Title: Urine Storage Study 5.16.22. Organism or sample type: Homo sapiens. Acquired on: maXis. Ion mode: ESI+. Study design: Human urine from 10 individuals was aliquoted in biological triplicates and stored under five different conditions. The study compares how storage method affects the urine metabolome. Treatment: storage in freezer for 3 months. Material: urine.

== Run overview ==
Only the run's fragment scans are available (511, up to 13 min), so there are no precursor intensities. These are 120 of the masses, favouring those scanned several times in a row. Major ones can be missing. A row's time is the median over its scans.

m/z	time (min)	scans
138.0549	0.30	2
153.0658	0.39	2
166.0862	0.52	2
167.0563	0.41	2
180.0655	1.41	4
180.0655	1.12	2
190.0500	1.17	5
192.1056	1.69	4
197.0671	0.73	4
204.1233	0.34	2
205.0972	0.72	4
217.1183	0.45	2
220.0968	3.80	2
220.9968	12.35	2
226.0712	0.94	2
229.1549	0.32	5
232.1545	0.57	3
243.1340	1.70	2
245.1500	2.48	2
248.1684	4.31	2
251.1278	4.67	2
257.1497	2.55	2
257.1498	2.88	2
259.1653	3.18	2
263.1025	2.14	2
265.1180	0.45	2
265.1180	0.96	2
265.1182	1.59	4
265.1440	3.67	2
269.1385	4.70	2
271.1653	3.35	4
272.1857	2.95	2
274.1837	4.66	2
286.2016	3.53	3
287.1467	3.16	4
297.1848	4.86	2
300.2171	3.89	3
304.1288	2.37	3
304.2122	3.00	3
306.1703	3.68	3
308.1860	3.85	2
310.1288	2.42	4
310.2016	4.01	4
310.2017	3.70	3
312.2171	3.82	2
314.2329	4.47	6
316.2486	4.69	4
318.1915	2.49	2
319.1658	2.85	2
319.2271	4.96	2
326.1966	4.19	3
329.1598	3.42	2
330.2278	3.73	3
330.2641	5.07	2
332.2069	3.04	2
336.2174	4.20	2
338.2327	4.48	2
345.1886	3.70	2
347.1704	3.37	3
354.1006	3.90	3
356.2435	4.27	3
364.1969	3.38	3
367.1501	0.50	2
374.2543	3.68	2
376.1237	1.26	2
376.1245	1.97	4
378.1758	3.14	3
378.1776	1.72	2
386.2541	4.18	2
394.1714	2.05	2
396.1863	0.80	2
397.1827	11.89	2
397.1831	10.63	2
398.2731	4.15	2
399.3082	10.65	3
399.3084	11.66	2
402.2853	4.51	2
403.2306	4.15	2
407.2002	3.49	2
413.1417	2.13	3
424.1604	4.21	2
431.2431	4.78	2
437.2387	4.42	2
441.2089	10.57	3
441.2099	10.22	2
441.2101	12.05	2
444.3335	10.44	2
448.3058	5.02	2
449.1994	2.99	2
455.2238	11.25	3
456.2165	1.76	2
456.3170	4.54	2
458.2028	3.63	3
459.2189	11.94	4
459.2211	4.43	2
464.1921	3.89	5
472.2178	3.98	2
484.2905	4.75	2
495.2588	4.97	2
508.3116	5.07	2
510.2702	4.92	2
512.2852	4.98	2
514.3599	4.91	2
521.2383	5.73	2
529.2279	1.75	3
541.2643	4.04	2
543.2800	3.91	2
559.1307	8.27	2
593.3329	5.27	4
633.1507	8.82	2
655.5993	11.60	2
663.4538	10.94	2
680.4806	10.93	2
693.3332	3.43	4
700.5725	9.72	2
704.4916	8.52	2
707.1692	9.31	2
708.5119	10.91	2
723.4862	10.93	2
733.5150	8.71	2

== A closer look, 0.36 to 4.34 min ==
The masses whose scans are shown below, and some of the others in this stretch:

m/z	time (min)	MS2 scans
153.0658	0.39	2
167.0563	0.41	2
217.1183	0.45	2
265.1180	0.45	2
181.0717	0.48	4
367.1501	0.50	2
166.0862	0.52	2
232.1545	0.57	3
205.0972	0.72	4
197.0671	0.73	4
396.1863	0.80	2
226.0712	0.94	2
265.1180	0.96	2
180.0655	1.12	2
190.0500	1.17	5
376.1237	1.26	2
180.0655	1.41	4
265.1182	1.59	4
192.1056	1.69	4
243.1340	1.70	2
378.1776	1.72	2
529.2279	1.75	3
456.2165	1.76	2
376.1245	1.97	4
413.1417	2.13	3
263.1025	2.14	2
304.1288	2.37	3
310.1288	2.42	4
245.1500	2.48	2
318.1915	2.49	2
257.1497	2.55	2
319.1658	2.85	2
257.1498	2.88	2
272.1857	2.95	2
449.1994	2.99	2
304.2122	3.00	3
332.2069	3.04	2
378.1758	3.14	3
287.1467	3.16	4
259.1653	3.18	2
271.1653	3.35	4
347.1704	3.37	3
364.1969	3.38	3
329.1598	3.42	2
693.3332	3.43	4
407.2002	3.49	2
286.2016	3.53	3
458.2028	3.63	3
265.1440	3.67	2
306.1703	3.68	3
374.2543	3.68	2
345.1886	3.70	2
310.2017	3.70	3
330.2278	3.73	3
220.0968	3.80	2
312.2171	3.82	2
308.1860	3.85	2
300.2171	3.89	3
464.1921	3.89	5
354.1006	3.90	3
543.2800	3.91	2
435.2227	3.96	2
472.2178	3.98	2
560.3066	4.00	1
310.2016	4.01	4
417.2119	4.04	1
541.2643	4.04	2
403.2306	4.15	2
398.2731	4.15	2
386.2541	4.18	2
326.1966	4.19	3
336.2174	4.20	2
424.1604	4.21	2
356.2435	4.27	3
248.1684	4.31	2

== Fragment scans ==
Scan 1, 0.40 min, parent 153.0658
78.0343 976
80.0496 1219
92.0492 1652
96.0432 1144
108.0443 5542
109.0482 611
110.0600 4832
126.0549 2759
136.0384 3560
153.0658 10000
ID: Tentative: N1-Methyl-2-pyridone-5-carboxamide (C7H8N2O2, [M+H]+), Cn1cc(C(=N)O)ccc1=O, or a close isomer. Belongs to Organoheterocyclic compounds / Pyridines and derivatives.
Peaks: 78.0343 C5H4N+ (C2H5NO2 lost); 80.0496 C5H6N+ (C2H3NO2 lost); 92.0492 C6H6N+ (CH3NO2 lost); 108.0443 C6H6NO+ (CH3NO lost); 110.0600 C6H8NO+ (HNCO lost); 136.0384 C7H6NO2+ (NH3 lost)

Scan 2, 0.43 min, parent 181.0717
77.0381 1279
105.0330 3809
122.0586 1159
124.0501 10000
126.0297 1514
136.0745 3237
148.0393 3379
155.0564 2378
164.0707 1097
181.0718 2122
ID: C7H9N4O2+; most likely C7H8N4O2 as [M+H]+. No structure assigned.
Candidates for C7H8N4O2 [M+H]+, with the chance of each: Theophylline, Cn1c(=O)c2[nH]cnc2n(C)c1=O 11%; Paraxanthine, Cn1c(O)nc2ncn(C)c2c1=O 7%; other 82%
Peaks: 122.0586 C5H6N4+•; 124.0501 C5H6N3O+ (C2H3NO lost); 126.0297 C4H4N3O2+ (C3H5N lost); 136.0745 C6H8N4+•; 155.0564 C5H7N4O2+ (C2H2 lost); 181.0718 precursor

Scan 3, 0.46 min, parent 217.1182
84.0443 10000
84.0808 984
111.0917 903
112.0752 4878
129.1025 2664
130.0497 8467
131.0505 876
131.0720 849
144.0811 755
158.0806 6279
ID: C9H17N2O4+; most likely C9H16N2O4 as [M+H]+. No structure assigned. Class: Carboxylic acids and derivatives.
Candidates for C9H16N2O4 [M+H]+, with the chance of each: N-acetyltheanine, CCNC(=O)CCC(NC(C)=O)C(=O)O 21%; other 79%
Peaks: 84.0443 C4H6NO+ (C5H11NO3 lost); 84.0808 C5H10N+ (C4H7NO4 lost); 111.0917 C6H11N2+ (C3H6O4 lost); 112.0752 C6H10NO+ (C3H7NO3 lost); 129.1025 C6H13N2O+ (C3H4O3 lost); 130.0497 C5H8NO3+ (C4H9NO lost); 158.0806 C7H12NO3+ (C2H5NO lost)

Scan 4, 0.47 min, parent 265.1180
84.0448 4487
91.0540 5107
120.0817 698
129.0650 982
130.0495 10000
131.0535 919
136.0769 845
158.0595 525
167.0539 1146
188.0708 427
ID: Level 3: C13H16N2O4 | [M+H]+ | Phenylacetylglutamine or isomer | NC(=O)CCC(NC(=O)Cc1ccccc1)C(=O)O. Belongs to Carboxylic acids and derivatives.
Peaks: 84.0448 C4H6NO+ (C9H11NO3 lost); 91.0540 C7H7+ (C6H10N2O4 lost); 129.0650 C5H9N2O2+ (C8H8O2 lost); 130.0495 C5H8NO3+ (C8H9NO lost)

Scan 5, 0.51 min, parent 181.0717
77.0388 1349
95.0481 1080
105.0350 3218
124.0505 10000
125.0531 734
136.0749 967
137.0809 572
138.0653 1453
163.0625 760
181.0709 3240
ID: C7H9N4O2+; most likely C7H8N4O2 as [M+H]+. No structure assigned.
Candidates for C7H8N4O2 [M+H]+, with the chance of each: Theophylline, Cn1c(=O)c2[nH]cnc2n(C)c1=O 11%; Paraxanthine, Cn1c(O)nc2ncn(C)c2c1=O 7%; other 82%
Peaks: 95.0481 C4H5N3+•; 124.0505 C5H6N3O+ (C2H3NO lost); 138.0653 C6H8N3O+ (HNCO lost); 181.0709 precursor

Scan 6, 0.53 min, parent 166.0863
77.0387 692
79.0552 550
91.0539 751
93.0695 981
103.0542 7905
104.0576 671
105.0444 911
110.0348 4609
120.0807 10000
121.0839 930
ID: Best structure, with high confidence: Phenylalanine, NC(Cc1ccccc1)C(=O)O (C9H11NO2, [M+H]+). Class: Carboxylic acids and derivatives.
Candidates for C9H11NO2 [M+H]+, with the chance of each: Phenylalanine, NC(Cc1ccccc1)C(=O)O 91%; other 9%
Peaks: 77.0387 C6H5+ phenyl; 79.0552 C6H7+ from *c1ccccc1; 91.0539 C7H7+ benzyl/tropylium; 93.0695 C7H9+ from *Cc1ccccc1; 103.0542 C8H7+ (CH5NO2 lost); 120.0807 C8H10N+ phenylalanine immonium

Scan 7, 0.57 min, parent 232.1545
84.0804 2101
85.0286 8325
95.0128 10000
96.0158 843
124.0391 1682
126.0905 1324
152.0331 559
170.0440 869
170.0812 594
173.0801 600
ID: [M+H]+ of CAR 4:0, C11H21NO4 (rule-based lipid annotation). The spectrum gives chain length, not branching or attachment site.
Peaks: 84.0804 C5H10N+ (C6H12O4 lost); 85.0286 C4H5O2+ (C7H17NO2 lost); 95.0128 C5H3O2+; 124.0391 C6H6NO2+; 126.0905 C7H12NO+ (C4H10O3 lost); 170.0812 C8H12NO3+; 173.0801 C8H13O4+ (C3H9N lost)

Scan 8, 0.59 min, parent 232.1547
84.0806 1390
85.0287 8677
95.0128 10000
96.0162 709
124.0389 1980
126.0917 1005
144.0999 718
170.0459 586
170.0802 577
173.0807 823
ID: Composition C11H22NO4+; not identified further.
Peaks: 84.0806 C5H10N+ (C6H12O4 lost); 85.0287 C4H5O2+ (C7H17NO2 lost); 95.0128 C5H3O2+; 124.0389 C6H6NO2+; 126.0917 C7H12NO+ (C4H10O3 lost); 170.0802 C8H12NO3+; 173.0807 C8H13O4+ (C3H9N lost)

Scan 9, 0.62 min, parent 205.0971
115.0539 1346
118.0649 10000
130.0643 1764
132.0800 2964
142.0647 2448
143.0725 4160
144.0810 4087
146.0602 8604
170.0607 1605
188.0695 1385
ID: Neutral formula C11H12N2O2 ([M+H]+); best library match Tryptophan, SMILES NC(Cc1c[nH]c2ccccc12)C(=O)O. Class: Organoheterocyclic compounds / Indoles and derivatives.
Peaks: 115.0539 C9H7+ (C2H6N2O2 lost); 118.0649 C8H8N+ from *c1c[nH]c2ccccc12; 130.0643 C9H8N+ indolylmethyl (quinolinium); 132.0800 C9H10N+ from *Cc1c[nH]c2ccccc12; 142.0647 C10H8N+ (CH5NO2 lost); 143.0725 C10H9N+•; 144.0810 C10H10N+ (CH3NO2 lost); 146.0602 C9H8NO+ (C2H5NO lost); 170.0607 C11H8NO+ (H2O + NH3 lost)

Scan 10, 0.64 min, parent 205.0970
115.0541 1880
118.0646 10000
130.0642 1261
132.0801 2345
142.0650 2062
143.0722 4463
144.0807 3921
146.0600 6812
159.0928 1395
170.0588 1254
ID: [M+H]+, C11H12N2O2, c1ccc2c(CC(N)C(=O)O)c[nH]c2c1, Tryptophan [level 2] Regioisomers cannot be ruled out by MS2. Belongs to Indoles and derivatives.
Peaks: 115.0541 C9H7+ (C2H6N2O2 lost); 118.0646 C8H8N+ from *c1c[nH]c2ccccc12; 130.0642 C9H8N+ indolylmethyl (quinolinium); 132.0801 C9H10N+ from *Cc1c[nH]c2ccccc12; 142.0650 C10H8N+ (CH5NO2 lost); 143.0722 C10H9N+•; 144.0807 C10H10N+ (CH3NO2 lost); 146.0600 C9H8NO+ (C2H5NO lost)

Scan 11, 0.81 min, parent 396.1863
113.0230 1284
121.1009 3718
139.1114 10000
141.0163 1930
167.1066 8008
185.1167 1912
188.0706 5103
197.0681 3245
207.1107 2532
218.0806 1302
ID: Composition C16H30NO10+; not identified further.
Peaks: 113.0230 C5H5O3+; 121.1009 C9H13+; 139.1114 C9H15O+; 167.1066 C10H15O2+; 185.1167 C10H17O3+; 188.0706 C11H10NO2+; 197.0681 C9H11NO4+•

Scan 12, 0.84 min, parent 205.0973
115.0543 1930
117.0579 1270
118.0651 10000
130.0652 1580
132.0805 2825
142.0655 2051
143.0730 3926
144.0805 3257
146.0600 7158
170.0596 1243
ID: Level 2: Tryptophan | C11H12N2O2 | [M+H]+ | NC(Cc1c[nH]c2ccccc12)C(=O)O. Compound class: Organoheterocyclic compounds > Indoles and derivatives.
Peaks: 115.0543 C9H7+ (C2H6N2O2 lost); 117.0579 C8H7N+•; 118.0651 C8H8N+ from *c1c[nH]c2ccccc12; 130.0652 C9H8N+ indolylmethyl (quinolinium); 132.0805 C9H10N+ from *Cc1c[nH]c2ccccc12; 142.0655 C10H8N+ (CH5NO2 lost); 143.0730 C10H9N+•; 144.0805 C10H10N+ (CH3NO2 lost); 146.0600 C9H8NO+ (C2H5NO lost); 170.0596 C11H8NO+ (H2O + NH3 lost)

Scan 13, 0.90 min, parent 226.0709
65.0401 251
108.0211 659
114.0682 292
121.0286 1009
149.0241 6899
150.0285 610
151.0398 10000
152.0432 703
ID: Composition C10H12NO5+; not identified further. Class: Carboxylic acids and derivatives.
Peaks: 121.0286 C7H5O2+ (C3H7NO3 lost); 149.0241 C8H5O3+ (C2H7NO2 lost); 151.0398 C8H7O3+ (C2H5NO2 lost)

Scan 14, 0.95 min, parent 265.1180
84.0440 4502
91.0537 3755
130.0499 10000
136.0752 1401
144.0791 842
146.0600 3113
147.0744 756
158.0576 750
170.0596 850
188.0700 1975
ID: C13H16N2O4, [M+H]+: Phenylacetylglutamine or an isomer (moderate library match). C(=O)(Cc1ccccc1)NC(CCC(N)=O)C(=O)O. Belongs to Carboxylic acids and derivatives.
Peaks: 84.0440 C4H6NO+ (C9H11NO3 lost); 91.0537 C7H7+ (C6H10N2O4 lost); 130.0499 C5H8NO3+ (C8H9NO lost); 136.0752 C8H10NO+ (C5H7NO3 lost)

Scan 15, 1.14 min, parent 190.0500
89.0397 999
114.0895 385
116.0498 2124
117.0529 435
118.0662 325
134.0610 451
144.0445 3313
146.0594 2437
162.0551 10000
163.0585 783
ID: C10H7NO3, [M+H]+: Kynurenic acid or an isomer (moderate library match). O=C(O)c1cc(=O)c2ccccc2[nH]1 The spectrum does not separate it from 1-oxo-1,2-dihydroisoquinoline-3-carboxylic acid (O=C(O)c1cc2ccccc2c(=O)[nH]1). Class: Quinolines and derivatives.
Peaks: 116.0498 C8H6N+ (C2H2O3 lost); 134.0610 C8H8NO+ (C2O2 lost); 144.0445 C9H6NO+ (CH2O2 lost); 162.0551 C9H8NO2+ (CO lost)

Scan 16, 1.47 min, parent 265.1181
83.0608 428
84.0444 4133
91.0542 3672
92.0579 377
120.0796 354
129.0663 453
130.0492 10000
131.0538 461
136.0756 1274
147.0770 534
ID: Neutral formula C13H16N2O4 ([M+H]+); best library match Phenylacetylglutamine, SMILES NC(=O)CCC(NC(=O)Cc1ccccc1)C(=O)O. Belongs to Organic acids and derivatives / Carboxylic acids and derivatives.
Peaks: 83.0608 C4H7N2+ (C9H10O4 lost); 84.0444 C4H6NO+ (C9H11NO3 lost); 91.0542 C7H7+ benzyl/tropylium; 129.0663 C5H9N2O2+ (C8H8O2 lost); 130.0492 C5H8NO3+ from *C(CCC(N)=O)C(=O)O; 136.0756 C8H10NO+ from *NC(=O)Cc1ccccc1; 147.0770 C5H11N2O3+ from *NC(CCC(N)=O)C(=O)O

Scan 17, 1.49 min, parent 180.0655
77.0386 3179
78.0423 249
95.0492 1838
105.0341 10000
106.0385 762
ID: Composition C9H10NO3+; not identified further. Class: Benzene and substituted derivatives.
Peaks: 77.0386 C6H5+ (C3H5NO3 lost); 95.0492 C6H7O+ (C3H3NO2 lost); 105.0341 C7H5O+ (C2H5NO2 lost)

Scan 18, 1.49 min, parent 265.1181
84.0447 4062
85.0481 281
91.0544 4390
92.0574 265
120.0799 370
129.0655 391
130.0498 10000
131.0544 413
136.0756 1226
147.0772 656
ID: Level 2: Phenylacetylglutamine | C13H16N2O4 | [M+H]+ | NC(=O)CCC(NC(=O)Cc1ccccc1)C(=O)O No standard was run, so an isomer is possible. Class: Carboxylic acids and derivatives.
Peaks: 84.0447 C4H6NO+ (C9H11NO3 lost); 91.0544 C7H7+ benzyl/tropylium; 129.0655 C5H9N2O2+ (C8H8O2 lost); 130.0498 C5H8NO3+ from *C(CCC(N)=O)C(=O)O; 136.0756 C8H10NO+ from *NC(=O)Cc1ccccc1; 147.0772 C5H11N2O3+ from *NC(CCC(N)=O)C(=O)O

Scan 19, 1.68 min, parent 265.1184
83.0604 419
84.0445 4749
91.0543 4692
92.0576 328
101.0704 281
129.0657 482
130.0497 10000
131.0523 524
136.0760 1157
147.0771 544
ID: Putatively Phenylacetylglutamine (C13H16N2O4, [M+H]+): NC(=O)CCC(NC(=O)Cc1ccccc1)C(=O)O. Belongs to Carboxylic acids and derivatives.
Peaks: 83.0604 C4H7N2+ (C9H10O4 lost); 84.0445 C4H6NO+ (C9H11NO3 lost); 91.0543 C7H7+ benzyl/tropylium; 101.0704 C4H9N2O+ (C9H8O3 lost); 129.0657 C5H9N2O2+ (C8H8O2 lost); 130.0497 C5H8NO3+ from *C(CCC(N)=O)C(=O)O; 136.0760 C8H10NO+ from *NC(=O)Cc1ccccc1; 147.0771 C5H11N2O3+ from *NC(CCC(N)=O)C(=O)O

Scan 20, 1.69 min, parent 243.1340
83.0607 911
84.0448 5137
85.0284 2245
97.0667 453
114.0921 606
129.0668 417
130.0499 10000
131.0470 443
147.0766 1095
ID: C11H19N2O4+; most likely C11H18N2O4 as [M+H]+. No structure assigned. Class: Carboxylic acids and derivatives.
Candidates for C11H18N2O4 [M+H]+, with the chance of each: 5-amino-2-(hex-2-enoylamino)-5-oxopentanoic acid, CCCC=CC(=O)NC(CCC(N)=O)C(=O)O (in silico) 19%; other 81%
Peaks: 83.0607 C4H7N2+ (C7H12O4 lost); 84.0448 C4H6NO+ (C7H13NO3 lost); 85.0284 C4H5O2+ (C7H14N2O2 lost); 114.0921 C6H12NO+ (C5H7NO3 lost); 129.0668 C5H9N2O2+ (C6H10O2 lost); 130.0499 C5H8NO3+ (C6H11NO lost); 147.0766 C5H11N2O3+ (C6H8O lost)

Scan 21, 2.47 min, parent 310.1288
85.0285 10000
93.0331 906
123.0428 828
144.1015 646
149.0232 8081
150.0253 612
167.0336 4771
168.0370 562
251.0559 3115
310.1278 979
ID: Composition C15H20NO6+; not identified further.
Peaks: 85.0285 C4H5O2+; 93.0331 C6H5O+; 144.1015 C7H14NO2+ (C8H6O4 lost); 149.0232 C8H5O3+ (C7H15NO3 lost); 167.0336 C8H7O4+ (C7H13NO2 lost); 251.0559 C12H11O6+ (C3H9N lost); 310.1278 precursor

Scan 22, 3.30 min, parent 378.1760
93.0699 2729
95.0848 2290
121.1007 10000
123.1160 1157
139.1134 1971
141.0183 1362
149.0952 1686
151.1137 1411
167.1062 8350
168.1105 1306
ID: C16H28NO9+; most likely C16H24O9 as [M+NH4]+. No structure assigned.
Peaks: 93.0699 C7H9+; 95.0848 C7H11+; 121.1007 C9H13+; 123.1160 C9H15+; 141.0183 C6H5O4+; 149.0952 C10H13O+; 167.1062 C10H15O2+

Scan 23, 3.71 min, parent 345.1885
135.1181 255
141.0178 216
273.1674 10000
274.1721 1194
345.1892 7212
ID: C15H30NaO7+; most likely C15H30O7 as [M+Na]+. No structure assigned.
Candidates for C15H30O7 [M+Na]+, with the chance of each: CC(O)COC(C)COC(C)COC(C)COCCC(=O)O 22%; CC(O)COC(C)COC(C)COC(C)COC(C)C(=O)O (in silico) 12%; CCCCOCCOCCOCCOCCOCCC(=O)O 7%; other 59%
Peaks: 273.1674 C12H26NaO5+ (C3H4O2 lost); 345.1892 precursor

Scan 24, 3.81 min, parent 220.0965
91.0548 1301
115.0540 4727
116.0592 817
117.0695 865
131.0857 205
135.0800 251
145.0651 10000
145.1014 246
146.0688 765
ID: Composition C12H14NO3+; not identified further.
Peaks: 91.0548 C7H7+ (C5H7NO3 lost); 115.0540 C9H7+ (C3H7NO3 lost); 117.0695 C9H9+ (C3H5NO3 lost); 145.0651 C10H9O+ (C2H5NO2 lost)

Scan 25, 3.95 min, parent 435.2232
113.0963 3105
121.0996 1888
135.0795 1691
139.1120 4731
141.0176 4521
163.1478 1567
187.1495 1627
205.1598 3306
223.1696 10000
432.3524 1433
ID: C20H35O10+; most likely C20H34O10 as [M+H]+. No structure assigned.
Peaks: 113.0963 C7H13O+; 135.0795 C9H11O+; 139.1120 C9H15O+; 141.0176 C6H5O4+; 163.1478 C12H19+; 223.1696 C14H23O2+

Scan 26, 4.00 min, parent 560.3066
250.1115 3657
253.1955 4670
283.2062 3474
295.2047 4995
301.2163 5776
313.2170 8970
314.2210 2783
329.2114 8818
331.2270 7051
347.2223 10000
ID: Ion formula probably C27H46NO11+.
Candidates for C27H42O11 [M+NH4]+, with the chance of each: CC12CCC(O)CC1CCC1C2C(O)CC2(C)C1CCC2(O)C(=O)COC1OC(C(=O)O)C(O)C(O)C1O 22%; CC12CCC(OC3OC(C(=O)O)C(O)C(O)C3O)CC1CCC1C2C(O)CC2(C)C1CCC2(O)C(=O)CO 12%; other 66%
Peaks: 253.1955 C19H25+; 283.2062 C20H27O+; 295.2047 C21H27O+; 301.2163 C20H29O2+; 331.2270 C21H31O3+; 347.2223 C21H31O4+

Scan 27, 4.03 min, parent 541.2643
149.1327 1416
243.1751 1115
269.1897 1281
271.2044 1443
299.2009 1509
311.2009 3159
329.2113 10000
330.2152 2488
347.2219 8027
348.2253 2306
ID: Tentatively CC12CCC(OC3OC(C(=O)O)C(O)C(O)C3O)CC1CCC1C2C(=O)CC2(C)C1CCC2(O)C(=O)CO or a related isomer (C27H40O11, [M+H]+). Class: Steroids and steroid derivatives.
Candidates for C27H40O11 [M+H]+, with the chance of each: CC12CCC(OC3OC(C(=O)O)C(O)C(O)C3O)CC1CCC1C2C(=O)CC2(C)C1CCC2(O)C(=O)CO 33%; CC12CCC(O)CC1CCC1C2C(=O)CC2(C)C1CCC2(O)C(=O)COC1OC(C(=O)O)C(O)C(O)C1O 23%; other 44%
Peaks: 149.1327 C11H17+; 243.1751 C17H23O+; 269.1897 C19H25O+; 299.2009 C20H27O2+; 311.2009 C21H27O2+; 329.2113 C21H29O3+; 347.2219 C21H31O4+ (C6H10O7 lost)

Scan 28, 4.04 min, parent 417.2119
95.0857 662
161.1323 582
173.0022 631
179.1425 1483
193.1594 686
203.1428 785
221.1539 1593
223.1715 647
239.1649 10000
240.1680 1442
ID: C20H33O9+; most likely C20H32O9 as [M+H]+. No structure assigned.
Peaks: 95.0857 C7H11+; 161.1323 C12H17+; 179.1425 C12H19O+; 193.1594 C13H21O+; 203.1428 C14H19O+; 221.1539 C14H21O2+ (C6H12O7 lost); 239.1649 C14H23O3+ (C6H10O6 lost)

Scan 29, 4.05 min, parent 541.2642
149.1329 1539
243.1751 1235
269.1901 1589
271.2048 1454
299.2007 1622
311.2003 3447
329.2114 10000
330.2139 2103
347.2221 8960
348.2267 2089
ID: Tentatively CC12CCC(OC3OC(C(=O)O)C(O)C(O)C3O)CC1CCC1C2C(=O)CC2(C)C1CCC2(O)C(=O)CO or a related isomer (C27H40O11, [M+H]+). Class: Steroids and steroid derivatives.
Candidates for C27H40O11 [M+H]+, with the chance of each: CC12CCC(OC3OC(C(=O)O)C(O)C(O)C3O)CC1CCC1C2C(=O)CC2(C)C1CCC2(O)C(=O)CO 33%; CC12CCC(O)CC1CCC1C2C(=O)CC2(C)C1CCC2(O)C(=O)COC1OC(C(=O)O)C(O)C(O)C1O 23%; other 44%
Peaks: 149.1329 C11H17+; 243.1751 C17H23O+; 269.1901 C19H25O+; 271.2048 C19H27O+; 299.2007 C20H27O2+; 311.2003 C21H27O2+; 329.2114 C21H29O3+; 347.2221 C21H31O4+ (C6H10O7 lost)

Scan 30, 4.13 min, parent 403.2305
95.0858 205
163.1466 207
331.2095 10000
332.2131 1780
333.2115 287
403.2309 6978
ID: C18H36NaO8+; most likely C18H36O8 as [M+Na]+. No structure assigned.
Candidates for C18H36O8 [M+Na]+, with the chance of each: CCC(C)COCCOCCOCCOCCOCCOCCC(=O)O 24%; CC(O)COC(C)COC(C)COC(C)COC(C)COCCC(=O)O 23%; CCCCCOCCOCCOCCOCCOCCOCCC(=O)O 4%; other 49%
Peaks: 331.2095 C15H32NaO6+ (C3H4O2 lost); 403.2309 precursor

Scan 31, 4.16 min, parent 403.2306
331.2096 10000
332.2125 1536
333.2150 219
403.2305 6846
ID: C18H36NaO8+; most likely C18H36O8 as [M+Na]+. No structure assigned.
Peaks: 331.2096 C15H32NaO6+ (C3H4O2 lost); 403.2305 precursor

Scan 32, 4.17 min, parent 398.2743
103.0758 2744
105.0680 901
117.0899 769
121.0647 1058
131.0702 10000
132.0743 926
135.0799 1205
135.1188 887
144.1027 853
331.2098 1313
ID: C18H40NO8+; most likely C18H36O8 as [M+NH4]+. No structure assigned. Another ion of the same compound would help confirm this.
Peaks: 103.0758 C5H11O2+; 121.0647 C8H9O+; 131.0702 C6H11O3+; 135.0799 C9H11O+

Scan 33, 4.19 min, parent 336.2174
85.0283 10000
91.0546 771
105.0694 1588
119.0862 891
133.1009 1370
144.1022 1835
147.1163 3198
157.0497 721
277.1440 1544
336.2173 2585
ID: Tentatively the lipid CAR 12:4 (C19H29NO4, [M+H]+).
Peaks: 85.0283 C4H5O2+; 91.0546 C7H7+; 105.0694 C8H9+; 119.0862 C9H11+; 133.1009 C10H13+; 144.1022 C7H14NO2+ (C12H16O2 lost); 147.1163 C11H15+ (C8H15NO4 lost); 157.0497 C7H9O4+ (C12H21N lost); 277.1440 C16H21O4+ (C3H9N lost); 336.2173 precursor

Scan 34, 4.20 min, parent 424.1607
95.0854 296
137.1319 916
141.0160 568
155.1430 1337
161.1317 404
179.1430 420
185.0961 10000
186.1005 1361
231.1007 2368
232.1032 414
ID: Tentatively Naproxen Glucuronide, COc1ccc2cc(C(C)C(=O)OC3OC(C(=O)O)C(O)C(O)C3O)ccc2c1 or a related isomer (C20H22O9, [M+NH4]+).
Peaks: 137.1319 C10H17+; 155.1430 C10H19O+; 161.1317 C12H17+; 179.1430 C12H19O+; 185.0961 C13H13O+; 231.1007 C14H15O3+ (C6H11NO6 lost)

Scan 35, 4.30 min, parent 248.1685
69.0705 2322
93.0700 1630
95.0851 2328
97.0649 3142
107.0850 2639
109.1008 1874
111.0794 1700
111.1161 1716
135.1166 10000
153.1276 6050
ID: Ion formula probably C12H26NO2S+. Another ion of the same compound would help confirm this.
Peaks: 69.0705 C5H9+ (C7H17NO2S lost); 93.0700 C7H9+; 95.0851 C7H11+; 97.0649 C6H9O+; 107.0850 C8H11+; 109.1008 C8H13+; 111.1161 C8H15+ (C4H11NO2S lost); 135.1166 C10H15+; 153.1276 C10H17O+

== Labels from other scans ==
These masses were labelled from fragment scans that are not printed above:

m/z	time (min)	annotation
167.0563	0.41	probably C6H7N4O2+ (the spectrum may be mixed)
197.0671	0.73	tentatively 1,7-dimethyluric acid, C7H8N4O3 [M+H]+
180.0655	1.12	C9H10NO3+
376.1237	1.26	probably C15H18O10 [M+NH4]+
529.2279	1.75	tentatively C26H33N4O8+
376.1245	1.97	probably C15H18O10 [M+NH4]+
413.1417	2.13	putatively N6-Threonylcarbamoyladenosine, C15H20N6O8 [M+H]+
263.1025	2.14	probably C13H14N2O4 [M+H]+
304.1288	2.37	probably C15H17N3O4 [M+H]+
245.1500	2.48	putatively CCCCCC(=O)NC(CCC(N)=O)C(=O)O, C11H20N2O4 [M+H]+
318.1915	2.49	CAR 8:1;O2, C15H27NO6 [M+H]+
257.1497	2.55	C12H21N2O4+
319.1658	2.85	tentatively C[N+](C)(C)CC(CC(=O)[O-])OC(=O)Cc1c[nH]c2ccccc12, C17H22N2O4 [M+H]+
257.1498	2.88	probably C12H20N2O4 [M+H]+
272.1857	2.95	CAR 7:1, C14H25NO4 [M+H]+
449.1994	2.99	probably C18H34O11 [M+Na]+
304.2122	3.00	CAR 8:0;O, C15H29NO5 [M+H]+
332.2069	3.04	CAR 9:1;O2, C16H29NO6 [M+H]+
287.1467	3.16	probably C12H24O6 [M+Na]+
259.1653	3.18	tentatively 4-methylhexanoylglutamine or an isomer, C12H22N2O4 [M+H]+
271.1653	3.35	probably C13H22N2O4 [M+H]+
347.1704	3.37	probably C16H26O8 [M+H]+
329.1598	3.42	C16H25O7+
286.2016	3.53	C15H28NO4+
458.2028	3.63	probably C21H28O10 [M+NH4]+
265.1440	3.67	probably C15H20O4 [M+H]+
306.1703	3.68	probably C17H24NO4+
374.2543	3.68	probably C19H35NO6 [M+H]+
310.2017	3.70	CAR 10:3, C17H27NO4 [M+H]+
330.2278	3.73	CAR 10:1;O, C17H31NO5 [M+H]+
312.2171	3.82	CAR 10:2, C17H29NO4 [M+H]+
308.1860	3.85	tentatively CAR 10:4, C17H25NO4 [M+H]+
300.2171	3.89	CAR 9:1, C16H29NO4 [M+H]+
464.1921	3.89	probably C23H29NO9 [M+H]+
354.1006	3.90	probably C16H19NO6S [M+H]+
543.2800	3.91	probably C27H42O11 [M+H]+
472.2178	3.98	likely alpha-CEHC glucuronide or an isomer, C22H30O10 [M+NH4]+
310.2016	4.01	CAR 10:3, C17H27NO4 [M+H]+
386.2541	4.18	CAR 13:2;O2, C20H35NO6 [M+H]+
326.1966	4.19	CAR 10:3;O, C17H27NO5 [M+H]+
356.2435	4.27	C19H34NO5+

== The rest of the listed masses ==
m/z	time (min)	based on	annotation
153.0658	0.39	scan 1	tentatively N1-Methyl-2-pyridone-5-carboxamide or an isomer, C7H8N2O2 [M+H]+
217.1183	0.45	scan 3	probably C9H16N2O4 [M+H]+
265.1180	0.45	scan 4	tentatively Phenylacetylglutamine or an isomer, C13H16N2O4 [M+H]+
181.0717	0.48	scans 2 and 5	probably C7H8N4O2 [M+H]+
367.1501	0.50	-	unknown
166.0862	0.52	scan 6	Phenylalanine, C9H11NO2 [M+H]+
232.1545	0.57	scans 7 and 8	CAR 4:0, C11H21NO4 [M+H]+
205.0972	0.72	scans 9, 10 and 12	putatively Tryptophan, C11H12N2O2 [M+H]+
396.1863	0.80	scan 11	C16H30NO10+
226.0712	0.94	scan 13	C10H12NO5+
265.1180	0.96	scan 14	tentatively Phenylacetylglutamine or an isomer, C13H16N2O4 [M+H]+
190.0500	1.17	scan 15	tentatively Kynurenic acid or an isomer, C10H7NO3 [M+H]+
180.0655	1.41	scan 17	C9H10NO3+
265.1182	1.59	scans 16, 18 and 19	putatively Phenylacetylglutamine, C13H16N2O4 [M+H]+
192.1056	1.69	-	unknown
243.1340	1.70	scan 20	probably C11H18N2O4 [M+H]+
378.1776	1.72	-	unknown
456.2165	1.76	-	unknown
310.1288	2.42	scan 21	C15H20NO6+
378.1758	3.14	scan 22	probably C16H24O9 [M+NH4]+
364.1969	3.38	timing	probably [M+NH4]+ of the molecule that gives 347.1704 (C16H26O8)
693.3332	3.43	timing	probably [2M+H]+ of the molecule that gives 347.1704 (C16H26O8)
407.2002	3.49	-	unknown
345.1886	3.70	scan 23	probably C15H30O7 [M+Na]+
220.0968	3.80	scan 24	C12H14NO3+
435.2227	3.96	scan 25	probably C20H34O10 [M+H]+
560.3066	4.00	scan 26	tentatively C27H46NO11+
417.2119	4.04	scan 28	probably C20H32O9 [M+H]+
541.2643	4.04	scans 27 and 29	tentatively CC12CCC(OC3OC(C(=O)O)C(O)C(O)C3O)CC1CCC1C2C(=O)CC2(C)C1CCC2(O)C(=O)CO or an isomer, C27H40O11 [M+H]+
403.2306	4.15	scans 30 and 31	probably C18H36O8 [M+Na]+
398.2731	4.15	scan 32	probably C18H36O8 [M+NH4]+
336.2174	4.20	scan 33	tentatively CAR 12:4, C19H29NO4 [M+H]+
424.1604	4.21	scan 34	tentatively Naproxen Glucuronide or an isomer, C20H22O9 [M+NH4]+
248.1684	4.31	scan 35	tentatively C12H26NO2S+

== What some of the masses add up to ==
- At 3.37 min, 3 masses probably come from one molecule, C16H26O8: 347.1704 [M+H]+, 364.1969 [M+NH4]+ and 693.3332 [2M+H]+.